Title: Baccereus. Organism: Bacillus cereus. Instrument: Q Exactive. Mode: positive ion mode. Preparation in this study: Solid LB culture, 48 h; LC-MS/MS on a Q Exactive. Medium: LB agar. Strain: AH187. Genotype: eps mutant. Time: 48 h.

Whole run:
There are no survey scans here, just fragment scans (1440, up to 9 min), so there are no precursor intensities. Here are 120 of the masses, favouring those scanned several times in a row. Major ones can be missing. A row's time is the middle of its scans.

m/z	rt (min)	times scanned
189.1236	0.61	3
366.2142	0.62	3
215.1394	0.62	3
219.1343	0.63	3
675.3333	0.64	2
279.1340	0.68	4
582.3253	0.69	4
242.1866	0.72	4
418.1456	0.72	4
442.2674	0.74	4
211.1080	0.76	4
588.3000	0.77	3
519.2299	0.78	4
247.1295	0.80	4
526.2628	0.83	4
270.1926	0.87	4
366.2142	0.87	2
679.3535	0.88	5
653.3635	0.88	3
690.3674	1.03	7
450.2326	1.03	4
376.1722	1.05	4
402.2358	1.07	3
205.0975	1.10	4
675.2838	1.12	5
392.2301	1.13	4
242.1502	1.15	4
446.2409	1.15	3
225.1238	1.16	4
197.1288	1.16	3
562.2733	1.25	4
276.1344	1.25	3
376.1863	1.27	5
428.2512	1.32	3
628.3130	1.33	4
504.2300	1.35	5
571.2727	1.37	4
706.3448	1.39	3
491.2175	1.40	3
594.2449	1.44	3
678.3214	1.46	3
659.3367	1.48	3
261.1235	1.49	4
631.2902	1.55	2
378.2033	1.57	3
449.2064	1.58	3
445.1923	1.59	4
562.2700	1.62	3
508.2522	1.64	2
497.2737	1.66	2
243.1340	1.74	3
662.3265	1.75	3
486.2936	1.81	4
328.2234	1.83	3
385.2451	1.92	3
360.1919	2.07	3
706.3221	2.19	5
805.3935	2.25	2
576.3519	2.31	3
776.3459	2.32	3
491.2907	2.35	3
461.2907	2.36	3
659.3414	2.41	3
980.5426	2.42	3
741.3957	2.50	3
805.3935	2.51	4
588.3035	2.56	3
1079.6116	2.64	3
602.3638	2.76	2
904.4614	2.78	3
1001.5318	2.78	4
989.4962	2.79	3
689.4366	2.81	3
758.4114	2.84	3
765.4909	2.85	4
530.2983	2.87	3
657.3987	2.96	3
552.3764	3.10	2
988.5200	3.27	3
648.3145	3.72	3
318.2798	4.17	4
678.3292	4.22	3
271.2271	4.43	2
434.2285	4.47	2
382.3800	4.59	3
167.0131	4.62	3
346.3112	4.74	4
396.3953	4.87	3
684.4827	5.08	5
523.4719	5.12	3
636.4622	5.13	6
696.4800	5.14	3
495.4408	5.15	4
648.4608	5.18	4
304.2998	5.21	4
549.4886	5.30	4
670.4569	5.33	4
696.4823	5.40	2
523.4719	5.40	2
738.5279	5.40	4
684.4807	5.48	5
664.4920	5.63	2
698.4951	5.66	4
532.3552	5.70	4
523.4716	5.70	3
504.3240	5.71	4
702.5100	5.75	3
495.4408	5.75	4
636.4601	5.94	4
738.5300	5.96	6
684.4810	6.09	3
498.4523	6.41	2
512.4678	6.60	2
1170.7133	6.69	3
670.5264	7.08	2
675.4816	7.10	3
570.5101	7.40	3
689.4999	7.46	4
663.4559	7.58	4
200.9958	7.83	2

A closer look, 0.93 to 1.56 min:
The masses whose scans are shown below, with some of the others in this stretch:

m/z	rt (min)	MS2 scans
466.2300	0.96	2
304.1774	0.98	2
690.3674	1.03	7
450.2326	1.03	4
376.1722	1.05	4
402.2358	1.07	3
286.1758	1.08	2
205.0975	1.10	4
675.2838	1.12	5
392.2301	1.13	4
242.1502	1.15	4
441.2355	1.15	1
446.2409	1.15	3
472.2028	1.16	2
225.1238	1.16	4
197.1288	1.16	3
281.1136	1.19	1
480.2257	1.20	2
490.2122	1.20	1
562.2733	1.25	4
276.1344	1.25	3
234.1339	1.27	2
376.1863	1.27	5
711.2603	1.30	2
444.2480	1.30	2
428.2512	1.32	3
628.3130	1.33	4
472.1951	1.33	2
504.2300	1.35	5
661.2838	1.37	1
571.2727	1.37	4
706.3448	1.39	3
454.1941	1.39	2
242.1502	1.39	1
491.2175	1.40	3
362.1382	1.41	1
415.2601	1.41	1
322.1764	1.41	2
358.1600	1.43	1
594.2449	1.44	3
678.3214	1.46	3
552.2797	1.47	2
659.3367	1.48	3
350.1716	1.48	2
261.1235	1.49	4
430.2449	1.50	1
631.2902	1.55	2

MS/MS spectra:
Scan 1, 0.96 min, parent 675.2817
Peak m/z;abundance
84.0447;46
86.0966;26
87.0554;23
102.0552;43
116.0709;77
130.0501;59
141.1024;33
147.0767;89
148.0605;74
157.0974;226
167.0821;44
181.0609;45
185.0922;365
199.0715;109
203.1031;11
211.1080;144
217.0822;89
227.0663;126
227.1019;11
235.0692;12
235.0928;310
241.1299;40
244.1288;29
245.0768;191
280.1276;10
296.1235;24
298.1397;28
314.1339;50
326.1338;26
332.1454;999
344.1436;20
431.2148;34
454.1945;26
Ion C27H43N6O14+, likely [M+H]+ of C27H42N6O14; structure open. Confidence 0.95. Class: Polypeptides.
Annotated peaks: 332.1454 = C13H22N3O7+; 245.0768 = C9H13N2O6+; 241.1299 = C10H17N4O3+; 235.0928 = C8H15N2O6+; 227.0663 = C9H11N2O5+; 217.0822 = C8H13N2O5+; 211.1080 = C10H15N2O3+; 199.0715 = C8H11N2O4+; 185.0922 = C8H13N2O3+; 181.0609 = C8H9N2O3+; 167.0821 = C8H11N2O2+; 157.0974 = C7H13N2O2+; 148.0605 = C5H10NO4+; 147.0767 = C5H11N2O3+; 130.0501 = C5H8NO3+; 116.0709 = C5H10NO2+; 102.0552 = C4H8NO2+; 84.0447 = C4H6NO+

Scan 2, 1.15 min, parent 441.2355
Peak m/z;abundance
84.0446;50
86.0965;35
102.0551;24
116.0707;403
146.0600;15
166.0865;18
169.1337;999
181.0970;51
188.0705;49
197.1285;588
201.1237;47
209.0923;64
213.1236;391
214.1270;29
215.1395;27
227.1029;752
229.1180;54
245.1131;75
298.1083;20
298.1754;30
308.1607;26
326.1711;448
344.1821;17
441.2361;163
Ion C20H33N4O7+, likely [M+H]+ of C20H32N4O7; structure open. Confidence 0.99. Class: Polypeptides.
Annotated peaks: 441.2361 = C20H33N4O7+ (precursor); 326.1711 = C15H24N3O5+; 245.1131 = C10H17N2O5+; 229.1180 = C10H17N2O4+; 227.1029 = C10H15N2O4+; 213.1236 = C10H17N2O3+; 209.0923 = C10H13N2O3+; 201.1237 = C9H17N2O3+; 197.1285 = C10H17N2O2+; 188.0705 = C11H10NO2+; 181.0970 = C9H13N2O2+; 169.1337 = C9H17N2O+; 116.0707 = C5H10NO2+; 84.0446 = C4H6NO+
Structure candidates for C20H32N4O7 [M+H]+, most likely first: CC(C)C(NC(=O)C1CCCN1)C(=O)NC(CCC(=O)O)C(=O)N1CCCC1C(=O)O (in silico) 22%; none of these 78%

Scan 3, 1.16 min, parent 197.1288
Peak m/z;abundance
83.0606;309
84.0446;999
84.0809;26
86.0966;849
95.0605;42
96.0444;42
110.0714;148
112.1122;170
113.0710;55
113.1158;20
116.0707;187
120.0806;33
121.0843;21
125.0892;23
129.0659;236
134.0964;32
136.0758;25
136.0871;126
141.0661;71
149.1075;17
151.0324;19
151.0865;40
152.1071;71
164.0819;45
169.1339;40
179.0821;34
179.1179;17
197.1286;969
The ion is C10H17N2O2+. Confidence 0.93. Class: Carboxylic acids and derivatives.
Annotated peaks: 197.1286 = C10H17N2O2+ (precursor); 152.1071 = C9H14NO+; 151.0865 = C8H11N2O+; 141.0661 = C6H9N2O2+; 129.0659 = C5H9N2O2+; 116.0707 = C5H10NO2+; 113.0710 = C5H9N2O+; 112.1122 = C7H14N+; 96.0444 = C5H6NO+; 95.0605 = C5H7N2+; 86.0966 = C5H12N+; 84.0446 = C4H6NO+; 83.0606 = C4H7N2+

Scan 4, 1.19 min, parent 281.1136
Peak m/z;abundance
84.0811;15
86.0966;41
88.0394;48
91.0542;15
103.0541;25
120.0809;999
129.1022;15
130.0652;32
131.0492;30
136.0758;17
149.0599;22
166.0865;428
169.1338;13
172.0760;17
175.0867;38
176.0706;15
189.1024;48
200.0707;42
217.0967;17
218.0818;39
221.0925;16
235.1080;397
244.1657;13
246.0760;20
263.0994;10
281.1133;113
[M+H]+ of Asp-Phe (C13H16N2O5); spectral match. NC(CC(=O)O)C(O)=NC(Cc1ccccc1)C(=O)O.
Annotated peaks: 281.1133 = C13H17N2O5+ (precursor); 246.0760 = C13H12NO4+; 235.1080 = C12H15N2O3+; 221.0925 = C11H13N2O3+ from *C(N)C(O)=NC(Cc1ccccc1)C(=O)O; 217.0967 = C12H13N2O2+; 200.0707 = C12H10NO2+; 175.0867 = C10H11N2O+; 172.0760 = C11H10NO+; 166.0865 = C9H12NO2+; 149.0599 = C9H9O2+ from *C(Cc1ccccc1)C(=O)O; 131.0492 = C9H7O+; 130.0652 = C9H8N+; 120.0809 = C8H10N+ phenylalanine immonium; 103.0541 = C8H7+; 91.0542 = C7H7+ benzyl/tropylium; 88.0394 = C3H6NO2+

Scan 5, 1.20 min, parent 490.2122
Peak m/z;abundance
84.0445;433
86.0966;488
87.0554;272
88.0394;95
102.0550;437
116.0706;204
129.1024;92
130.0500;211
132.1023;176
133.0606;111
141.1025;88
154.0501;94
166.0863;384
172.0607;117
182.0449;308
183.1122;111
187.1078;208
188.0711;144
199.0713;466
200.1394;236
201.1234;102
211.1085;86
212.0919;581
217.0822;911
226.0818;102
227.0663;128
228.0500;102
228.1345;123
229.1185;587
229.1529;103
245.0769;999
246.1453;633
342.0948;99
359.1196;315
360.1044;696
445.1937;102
Ion C19H32N5O10+, likely [M+H]+ of C19H31N5O10; structure open. Confidence 0.98.
Annotated peaks: 445.1937 = C18H29N4O9+; 360.1044 = C13H18N3O9+; 359.1196 = C13H19N4O8+; 246.1453 = C10H20N3O4+; 245.0769 = C9H13N2O6+; 229.1185 = C10H17N2O4+; 228.1345 = C10H18N3O3+; 228.0500 = C9H10NO6+; 227.0663 = C9H11N2O5+; 226.0818 = C9H12N3O4+; 217.0822 = C8H13N2O5+; 212.0919 = C10H14NO4+; 211.1085 = C10H15N2O3+; 201.1234 = C9H17N2O3+; 200.1394 = C9H18N3O2+; 199.0713 = C8H11N2O4+; 188.0711 = C11H10NO2+; 187.1078 = C8H15N2O3+; 183.1122 = C9H15N2O2+; 182.0449 = C8H8NO4+; 172.0607 = C7H10NO4+; 166.0863 = C9H12NO2+; 154.0501 = C7H8NO3+; 141.1025 = C7H13N2O+; 133.0606 = C4H9N2O3+; 132.1023 = C6H14NO2+; 130.0500 = C5H8NO3+; 129.1024 = C6H13N2O+; 116.0706 = C5H10NO2+; 102.0550 = C4H8NO2+; 88.0394 = C3H6NO2+; 87.0554 = C3H7N2O+; 86.0966 = C5H12N+; 84.0445 = C4H6NO+

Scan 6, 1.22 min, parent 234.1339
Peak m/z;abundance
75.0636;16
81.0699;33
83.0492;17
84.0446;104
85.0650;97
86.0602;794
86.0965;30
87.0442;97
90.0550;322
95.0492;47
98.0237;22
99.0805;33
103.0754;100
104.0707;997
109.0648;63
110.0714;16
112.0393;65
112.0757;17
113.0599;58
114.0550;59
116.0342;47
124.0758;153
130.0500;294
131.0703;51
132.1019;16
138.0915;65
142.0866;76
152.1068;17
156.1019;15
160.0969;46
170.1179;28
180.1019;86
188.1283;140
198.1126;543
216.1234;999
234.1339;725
[M+H]+ of C10H19NO5. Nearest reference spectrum Hopantenic acid, C(O)(C(=O)NCCCC(=O)O)C(C)(C)CO; the fit is partial, so an isomer is as likely.
Annotated peaks: 234.1339 = C10H20NO5+ (precursor); 216.1234 = C10H18NO4+; 198.1126 = C10H16NO3+; 180.1019 = C10H14NO2+; 152.1068 = C9H14NO+; 131.0703 = C6H11O3+; 130.0500 = C5H8NO3+; 113.0599 = C6H9O2+; 112.0757 = C6H10NO+; 112.0393 = C5H6NO2+; 104.0707 = C4H10NO2+; 103.0754 = C5H11O2+; 95.0492 = C6H7O+; 87.0442 = C4H7O2+; 86.0602 = C4H8NO+; 85.0650 = C5H9O+; 84.0446 = C4H6NO+; 83.0492 = C5H7O+

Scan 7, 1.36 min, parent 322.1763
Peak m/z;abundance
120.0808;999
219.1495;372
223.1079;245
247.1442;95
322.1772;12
Likely Val-Phe-Gly, CC(C)C(N)C(=O)NC(Cc1ccccc1)C(=O)NCC(=O)O or a close isomer (C16H23N3O4, [M+H]+). Confidence 0.78.
Annotated peaks: 322.1772 = C16H24N3O4+ (precursor); 247.1442 = C14H19N2O2+; 223.1079 = C11H15N2O3+; 219.1495 = C13H19N2O+; 120.0808 = C8H10N+

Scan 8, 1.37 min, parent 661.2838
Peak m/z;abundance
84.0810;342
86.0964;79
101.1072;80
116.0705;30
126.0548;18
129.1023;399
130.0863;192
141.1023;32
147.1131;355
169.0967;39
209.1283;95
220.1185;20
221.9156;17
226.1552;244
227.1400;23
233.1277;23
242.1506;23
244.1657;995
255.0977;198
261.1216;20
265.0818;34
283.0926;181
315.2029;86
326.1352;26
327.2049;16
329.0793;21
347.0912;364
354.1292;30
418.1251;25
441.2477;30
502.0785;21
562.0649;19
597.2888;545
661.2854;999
Ion formula probably C27H45N6O11S+. This scan alone may not settle the call. Confidence 0.69.
Annotated peaks: 661.2854 = C27H45N6O11S+ (precursor); 597.2888 = C26H41N6O10+; 315.2029 = C14H27N4O4+; 283.0926 = C12H15N2O6+; 255.0977 = C11H15N2O5+; 244.1657 = C11H22N3O3+; 226.1552 = C11H20N3O2+; 209.1283 = C11H17N2O2+; 147.1131 = C6H15N2O2+; 130.0863 = C6H12NO2+; 129.1023 = C6H13N2O+; 101.1072 = C5H13N2+; 86.0964 = C5H12N+; 84.0810 = C5H10N+

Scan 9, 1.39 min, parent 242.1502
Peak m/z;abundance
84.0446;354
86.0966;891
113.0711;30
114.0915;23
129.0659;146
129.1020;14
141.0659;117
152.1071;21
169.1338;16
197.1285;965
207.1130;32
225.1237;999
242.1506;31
[M+H]+ of C11H19N3O3; a weak lead is CC(C)CC1NC(=O)C(CCC(N)=O)NC1=O or something close to it. Confidence 0.64. Class: Carboxylic acids and derivatives.
Annotated peaks: 242.1506 = C11H20N3O3+ (precursor); 225.1237 = C11H17N2O3+; 197.1285 = C10H17N2O2+; 141.0659 = C6H9N2O2+; 129.0659 = C5H9N2O2+; 86.0966 = C5H12N+; 84.0446 = C4H6NO+

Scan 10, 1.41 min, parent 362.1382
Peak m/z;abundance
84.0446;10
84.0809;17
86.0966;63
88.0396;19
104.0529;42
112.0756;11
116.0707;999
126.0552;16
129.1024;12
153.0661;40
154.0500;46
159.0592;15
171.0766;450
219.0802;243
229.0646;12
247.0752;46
[M+H]+ of C14H23N3O6S; a weak lead is Asp-Met-Pro, CSCCC(NC(=O)C(N)CC(=O)O)C(=O)N1CCCC1C(=O)O or something close to it. Confidence 0.53.
Annotated peaks: 247.0752 = C9H15N2O4S+; 219.0802 = C8H15N2O3S+; 171.0766 = C7H11N2O3+; 154.0500 = C7H8NO3+; 116.0707 = C5H10NO2+; 104.0529 = C4H10NS+; 86.0966 = C5H12N+
Structure candidates for C14H23N3O6S [M+H]+, most likely first: Asp-Met-Pro, CSCCC(NC(=O)C(N)CC(=O)O)C(=O)N1CCCC1C(=O)O 41%; Met-Asp-Pro, CSCCC(N)C(=O)NC(CC(=O)O)C(=O)N1CCCC1C(=O)O 4%; none of these 55%

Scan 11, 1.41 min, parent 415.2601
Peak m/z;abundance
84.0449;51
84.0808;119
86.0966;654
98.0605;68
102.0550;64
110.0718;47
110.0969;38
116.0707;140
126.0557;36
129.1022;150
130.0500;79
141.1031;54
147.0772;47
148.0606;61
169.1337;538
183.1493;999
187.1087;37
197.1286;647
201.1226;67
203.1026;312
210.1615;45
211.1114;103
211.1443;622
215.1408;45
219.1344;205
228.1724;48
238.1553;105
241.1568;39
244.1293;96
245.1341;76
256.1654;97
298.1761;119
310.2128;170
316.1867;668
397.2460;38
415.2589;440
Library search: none. Formula: undetermined. Small ions: 169.1337 C9H17N2O+, 148.0606 C5H10NO4+, 130.0500 C5H8NO3+, 129.1022 C6H13N2O+, 116.0707 C5H10NO2+, 102.0550 C4H8NO2+, 98.0605 C5H8NO+, 86.0966 C5H12N+, 84.0808 C5H10N+, 84.0449 C4H6NO+. Often a marker: 86.0966 (leucine or isoleucine immonium); isomers are possible.

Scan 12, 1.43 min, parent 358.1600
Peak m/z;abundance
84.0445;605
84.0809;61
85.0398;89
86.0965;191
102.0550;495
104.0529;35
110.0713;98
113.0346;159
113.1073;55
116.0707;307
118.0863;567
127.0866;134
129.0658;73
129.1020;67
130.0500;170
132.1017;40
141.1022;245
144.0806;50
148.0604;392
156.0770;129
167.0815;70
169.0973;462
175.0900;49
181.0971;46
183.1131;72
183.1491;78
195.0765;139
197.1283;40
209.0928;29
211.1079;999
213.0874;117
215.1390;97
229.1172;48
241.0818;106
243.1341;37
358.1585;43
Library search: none. Ranked ion formulas (unconfirmed): C15H24N3O7+, score 0.72. Top candidate: [M+H]+ of C15H23N3O7. Assuming C15H24N3O7+: assigned product ions: 241.0818 C10H13N2O5+, 215.1390 C10H19N2O3+, 213.0874 C9H13N2O4+, 211.1079 C10H15N2O3+, 197.1283 C10H17N2O2+, 195.0765 C9H11N2O3+, 183.1491 C10H19N2O+, 183.1131 C9H15N2O2+, 181.0971 C9H13N2O2+, 169.0973 C8H13N2O2+, 167.0815 C8H11N2O2+, 156.0770 C6H10N3O2+, 148.0604 C5H10NO4+, 144.0806 C10H10N+, 141.1022 C7H13N2O+, 130.0500 C5H8NO3+, 129.1020 C6H13N2O+, 129.0658 C5H9N2O2+, 127.0866 C6H11N2O+, 118.0863 C5H12NO2+, 116.0707 C5H10NO2+, 113.1073 C6H13N2+, 113.0346 C4H5N2O2+, 110.0713 C5H8N3+, 102.0550 C4H8NO2+, 86.0965 C5H12N+, 85.0398 C3H5N2O+, 84.0809 C5H10N+, 84.0445 C4H6NO+.

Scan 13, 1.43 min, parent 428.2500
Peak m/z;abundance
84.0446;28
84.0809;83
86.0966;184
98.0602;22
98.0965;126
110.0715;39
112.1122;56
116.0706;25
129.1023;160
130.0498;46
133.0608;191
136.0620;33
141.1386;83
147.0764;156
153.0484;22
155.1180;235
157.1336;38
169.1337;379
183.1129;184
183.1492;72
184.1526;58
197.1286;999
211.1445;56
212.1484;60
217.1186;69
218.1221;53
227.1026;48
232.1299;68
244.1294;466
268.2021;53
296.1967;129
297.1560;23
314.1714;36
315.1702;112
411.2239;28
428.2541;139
Ion C19H34N5O6+, likely [M+H]+ of C19H33N5O6; structure open. Confidence 0.78.
Annotated peaks: 428.2541 = C19H34N5O6+ (precursor); 315.1702 = C18H23N2O3+; 296.1967 = C15H26N3O3+; 268.2021 = C14H26N3O2+; 244.1294 = C10H18N3O4+; 232.1299 = C9H18N3O4+; 227.1026 = C10H15N2O4+; 217.1186 = C9H17N2O4+; 211.1445 = C11H19N2O2+; 197.1286 = C10H17N2O2+; 183.1492 = C10H19N2O+; 183.1129 = C9H15N2O2+; 169.1337 = C9H17N2O+; 155.1180 = C8H15N2O+; 147.0764 = C5H11N2O3+; 141.1386 = C8H17N2+; 133.0608 = C4H9N2O3+; 130.0498 = C5H8NO3+; 129.1023 = C6H13N2O+; 112.1122 = C7H14N+; 98.0965 = C6H12N+; 86.0966 = C5H12N+; 84.0809 = C5H10N+

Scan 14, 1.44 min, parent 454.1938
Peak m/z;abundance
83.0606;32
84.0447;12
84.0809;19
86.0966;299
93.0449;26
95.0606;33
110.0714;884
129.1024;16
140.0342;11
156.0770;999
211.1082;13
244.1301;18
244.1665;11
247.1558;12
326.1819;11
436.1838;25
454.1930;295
Ion formula probably C19H28N5O8+. This ion alone may not settle the call. Confidence 0.74.
Annotated peaks: 454.1930 = C19H28N5O8+ (precursor); 156.0770 = C6H10N3O2+; 110.0714 = C5H8N3+; 86.0966 = C5H12N+

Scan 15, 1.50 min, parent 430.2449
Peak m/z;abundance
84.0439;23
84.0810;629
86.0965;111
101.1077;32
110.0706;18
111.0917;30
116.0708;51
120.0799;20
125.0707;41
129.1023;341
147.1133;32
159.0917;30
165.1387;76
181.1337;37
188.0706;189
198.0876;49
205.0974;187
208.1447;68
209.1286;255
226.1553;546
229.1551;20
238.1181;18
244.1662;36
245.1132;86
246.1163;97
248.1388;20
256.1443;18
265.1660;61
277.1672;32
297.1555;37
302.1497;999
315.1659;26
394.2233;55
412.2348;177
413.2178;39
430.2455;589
Likely NCCCCC(N)C(=O)N1CCCC1C(=O)NC(Cc1c[nH]c2ccccc12)C(=O)O or a close isomer (C22H31N5O4, [M+H]+). Confidence 0.72.
Annotated peaks: 430.2455 = C22H32N5O4+ (precursor); 412.2348 = C22H30N5O3+; 394.2233 = C22H28N5O2+; 302.1497 = C16H20N3O3+; 265.1660 = C13H21N4O2+; 226.1553 = C11H20N3O2+; 209.1286 = C11H17N2O2+; 208.1447 = C11H18N3O+; 205.0974 = C11H13N2O2+; 198.0876 = C8H12N3O3+; 188.0706 = C11H10NO2+; 165.1387 = C10H17N2+; 129.1023 = C6H13N2O+; 125.0707 = C6H9N2O+; 116.0708 = C5H10NO2+; 86.0965 = C5H12N+; 84.0810 = C5H10N+

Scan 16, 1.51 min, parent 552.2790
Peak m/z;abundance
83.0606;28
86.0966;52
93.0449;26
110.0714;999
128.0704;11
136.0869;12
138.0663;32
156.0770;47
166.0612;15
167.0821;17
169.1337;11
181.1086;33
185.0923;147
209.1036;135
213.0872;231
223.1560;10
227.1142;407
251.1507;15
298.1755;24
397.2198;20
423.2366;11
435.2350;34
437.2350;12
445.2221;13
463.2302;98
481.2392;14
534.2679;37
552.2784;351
Ion formula probably C24H38N7O8+. Confidence 0.82.
Annotated peaks: 552.2784 = C24H38N7O8+ (precursor); 463.2302 = C21H31N6O6+; 227.1142 = C9H15N4O3+; 213.0872 = C9H13N2O4+; 209.1036 = C9H13N4O2+; 185.0923 = C8H13N2O3+; 156.0770 = C6H10N3O2+; 110.0714 = C5H8N3+; 86.0966 = C5H12N+

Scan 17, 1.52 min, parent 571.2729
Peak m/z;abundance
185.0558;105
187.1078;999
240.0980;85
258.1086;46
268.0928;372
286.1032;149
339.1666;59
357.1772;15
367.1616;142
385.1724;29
Ion C24H39N6O10+, likely [M+H]+ of C24H38N6O10; structure open. Confidence 0.83.
Annotated peaks: 367.1616 = C16H23N4O6+; 339.1666 = C15H23N4O5+; 286.1032 = C11H16N3O6+; 268.0928 = C11H14N3O5+; 258.1086 = C10H16N3O5+; 240.0980 = C10H14N3O4+; 187.1078 = C8H15N2O3+; 185.0558 = C7H9N2O4+

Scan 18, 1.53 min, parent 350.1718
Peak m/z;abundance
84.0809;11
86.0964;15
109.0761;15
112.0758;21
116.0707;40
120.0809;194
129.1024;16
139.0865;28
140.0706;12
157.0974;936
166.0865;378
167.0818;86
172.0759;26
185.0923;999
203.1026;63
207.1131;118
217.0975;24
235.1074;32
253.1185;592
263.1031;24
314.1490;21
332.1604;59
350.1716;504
Likely Pro-Ser-Phe, O=C(O)C(Cc1ccccc1)NC(=O)C(CO)NC(=O)C1CCCN1 or a close isomer (C17H23N3O5, [M+H]+). Confidence 0.71.
Annotated peaks: 350.1716 = C17H24N3O5+ (precursor); 332.1604 = C17H22N3O4+; 253.1185 = C12H17N2O4+; 207.1131 = C11H15N2O2+; 203.1026 = C8H15N2O4+; 185.0923 = C8H13N2O3+; 167.0818 = C8H11N2O2+; 166.0865 = C9H12NO2+; 157.0974 = C7H13N2O2+; 120.0809 = C8H10N+

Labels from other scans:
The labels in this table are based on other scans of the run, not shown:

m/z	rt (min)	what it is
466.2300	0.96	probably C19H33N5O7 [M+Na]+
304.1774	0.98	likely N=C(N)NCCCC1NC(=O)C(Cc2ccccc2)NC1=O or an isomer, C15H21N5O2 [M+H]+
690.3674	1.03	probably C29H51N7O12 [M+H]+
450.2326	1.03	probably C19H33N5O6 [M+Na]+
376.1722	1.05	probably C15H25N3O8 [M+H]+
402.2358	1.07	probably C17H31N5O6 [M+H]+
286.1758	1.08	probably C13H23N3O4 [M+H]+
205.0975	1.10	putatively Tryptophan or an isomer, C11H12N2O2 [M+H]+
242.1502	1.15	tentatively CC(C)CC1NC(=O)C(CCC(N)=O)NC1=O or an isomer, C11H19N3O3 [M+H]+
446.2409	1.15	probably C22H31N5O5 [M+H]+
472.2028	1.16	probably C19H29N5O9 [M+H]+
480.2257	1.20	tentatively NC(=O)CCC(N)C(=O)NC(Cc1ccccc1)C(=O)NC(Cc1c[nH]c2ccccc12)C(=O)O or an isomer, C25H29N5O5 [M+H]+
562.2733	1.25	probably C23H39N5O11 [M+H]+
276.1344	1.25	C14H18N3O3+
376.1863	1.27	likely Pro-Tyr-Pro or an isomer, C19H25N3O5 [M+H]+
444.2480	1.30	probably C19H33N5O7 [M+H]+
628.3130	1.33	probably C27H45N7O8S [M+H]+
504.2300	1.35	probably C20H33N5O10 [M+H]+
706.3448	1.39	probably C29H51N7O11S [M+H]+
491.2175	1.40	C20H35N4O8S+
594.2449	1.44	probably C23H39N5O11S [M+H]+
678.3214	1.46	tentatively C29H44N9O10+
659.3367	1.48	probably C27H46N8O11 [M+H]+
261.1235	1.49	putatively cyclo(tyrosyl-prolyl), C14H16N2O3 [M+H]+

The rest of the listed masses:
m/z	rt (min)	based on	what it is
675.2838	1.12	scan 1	probably C27H42N6O14 [M+H]+
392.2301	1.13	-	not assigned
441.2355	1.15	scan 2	probably C20H32N4O7 [M+H]+
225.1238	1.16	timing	probably [M+H-NH3]+ of the molecule that gives 242.1502 (tentatively CC(C)CC1NC(=O)C(CCC(N)=O)NC1=O or an isomer)
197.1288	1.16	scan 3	C10H17N2O2+
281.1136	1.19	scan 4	putatively Asp-Phe, C13H16N2O5 [M+H]+
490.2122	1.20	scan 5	probably C19H31N5O10 [M+H]+
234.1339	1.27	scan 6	tentatively Hopantenic acid or an isomer, C10H19NO5 [M+H]+
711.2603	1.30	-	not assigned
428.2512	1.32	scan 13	probably C19H33N5O6 [M+H]+
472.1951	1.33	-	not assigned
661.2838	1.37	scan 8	tentatively C27H45N6O11S+
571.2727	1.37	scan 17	probably C24H38N6O10 [M+H]+
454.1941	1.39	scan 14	tentatively C19H28N5O8+
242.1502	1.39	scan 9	tentatively CC(C)CC1NC(=O)C(CCC(N)=O)NC1=O or an isomer, C11H19N3O3 [M+H]+
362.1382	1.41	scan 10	tentatively Asp-Met-Pro or an isomer, C14H23N3O6S [M+H]+
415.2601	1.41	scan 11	not assigned
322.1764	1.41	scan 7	likely Val-Phe-Gly or an isomer, C16H23N3O4 [M+H]+
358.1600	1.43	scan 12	not assigned
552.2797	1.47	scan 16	tentatively C24H38N7O8+
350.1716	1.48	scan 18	likely Pro-Ser-Phe or an isomer, C17H23N3O5 [M+H]+
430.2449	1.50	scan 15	likely NCCCCC(N)C(=O)N1CCCC1C(=O)NC(Cc1c[nH]c2ccccc12)C(=O)O or an isomer, C22H31N5O4 [M+H]+
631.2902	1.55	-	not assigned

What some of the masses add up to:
- At 1.15 min, 2 masses probably come from one molecule, tentatively CC(C)CC1NC(=O)C(CCC(N)=O)NC1=O or an isomer (C11H19N3O3): 242.1502 [M+H]+ and 225.1238 [M+H-NH3]+.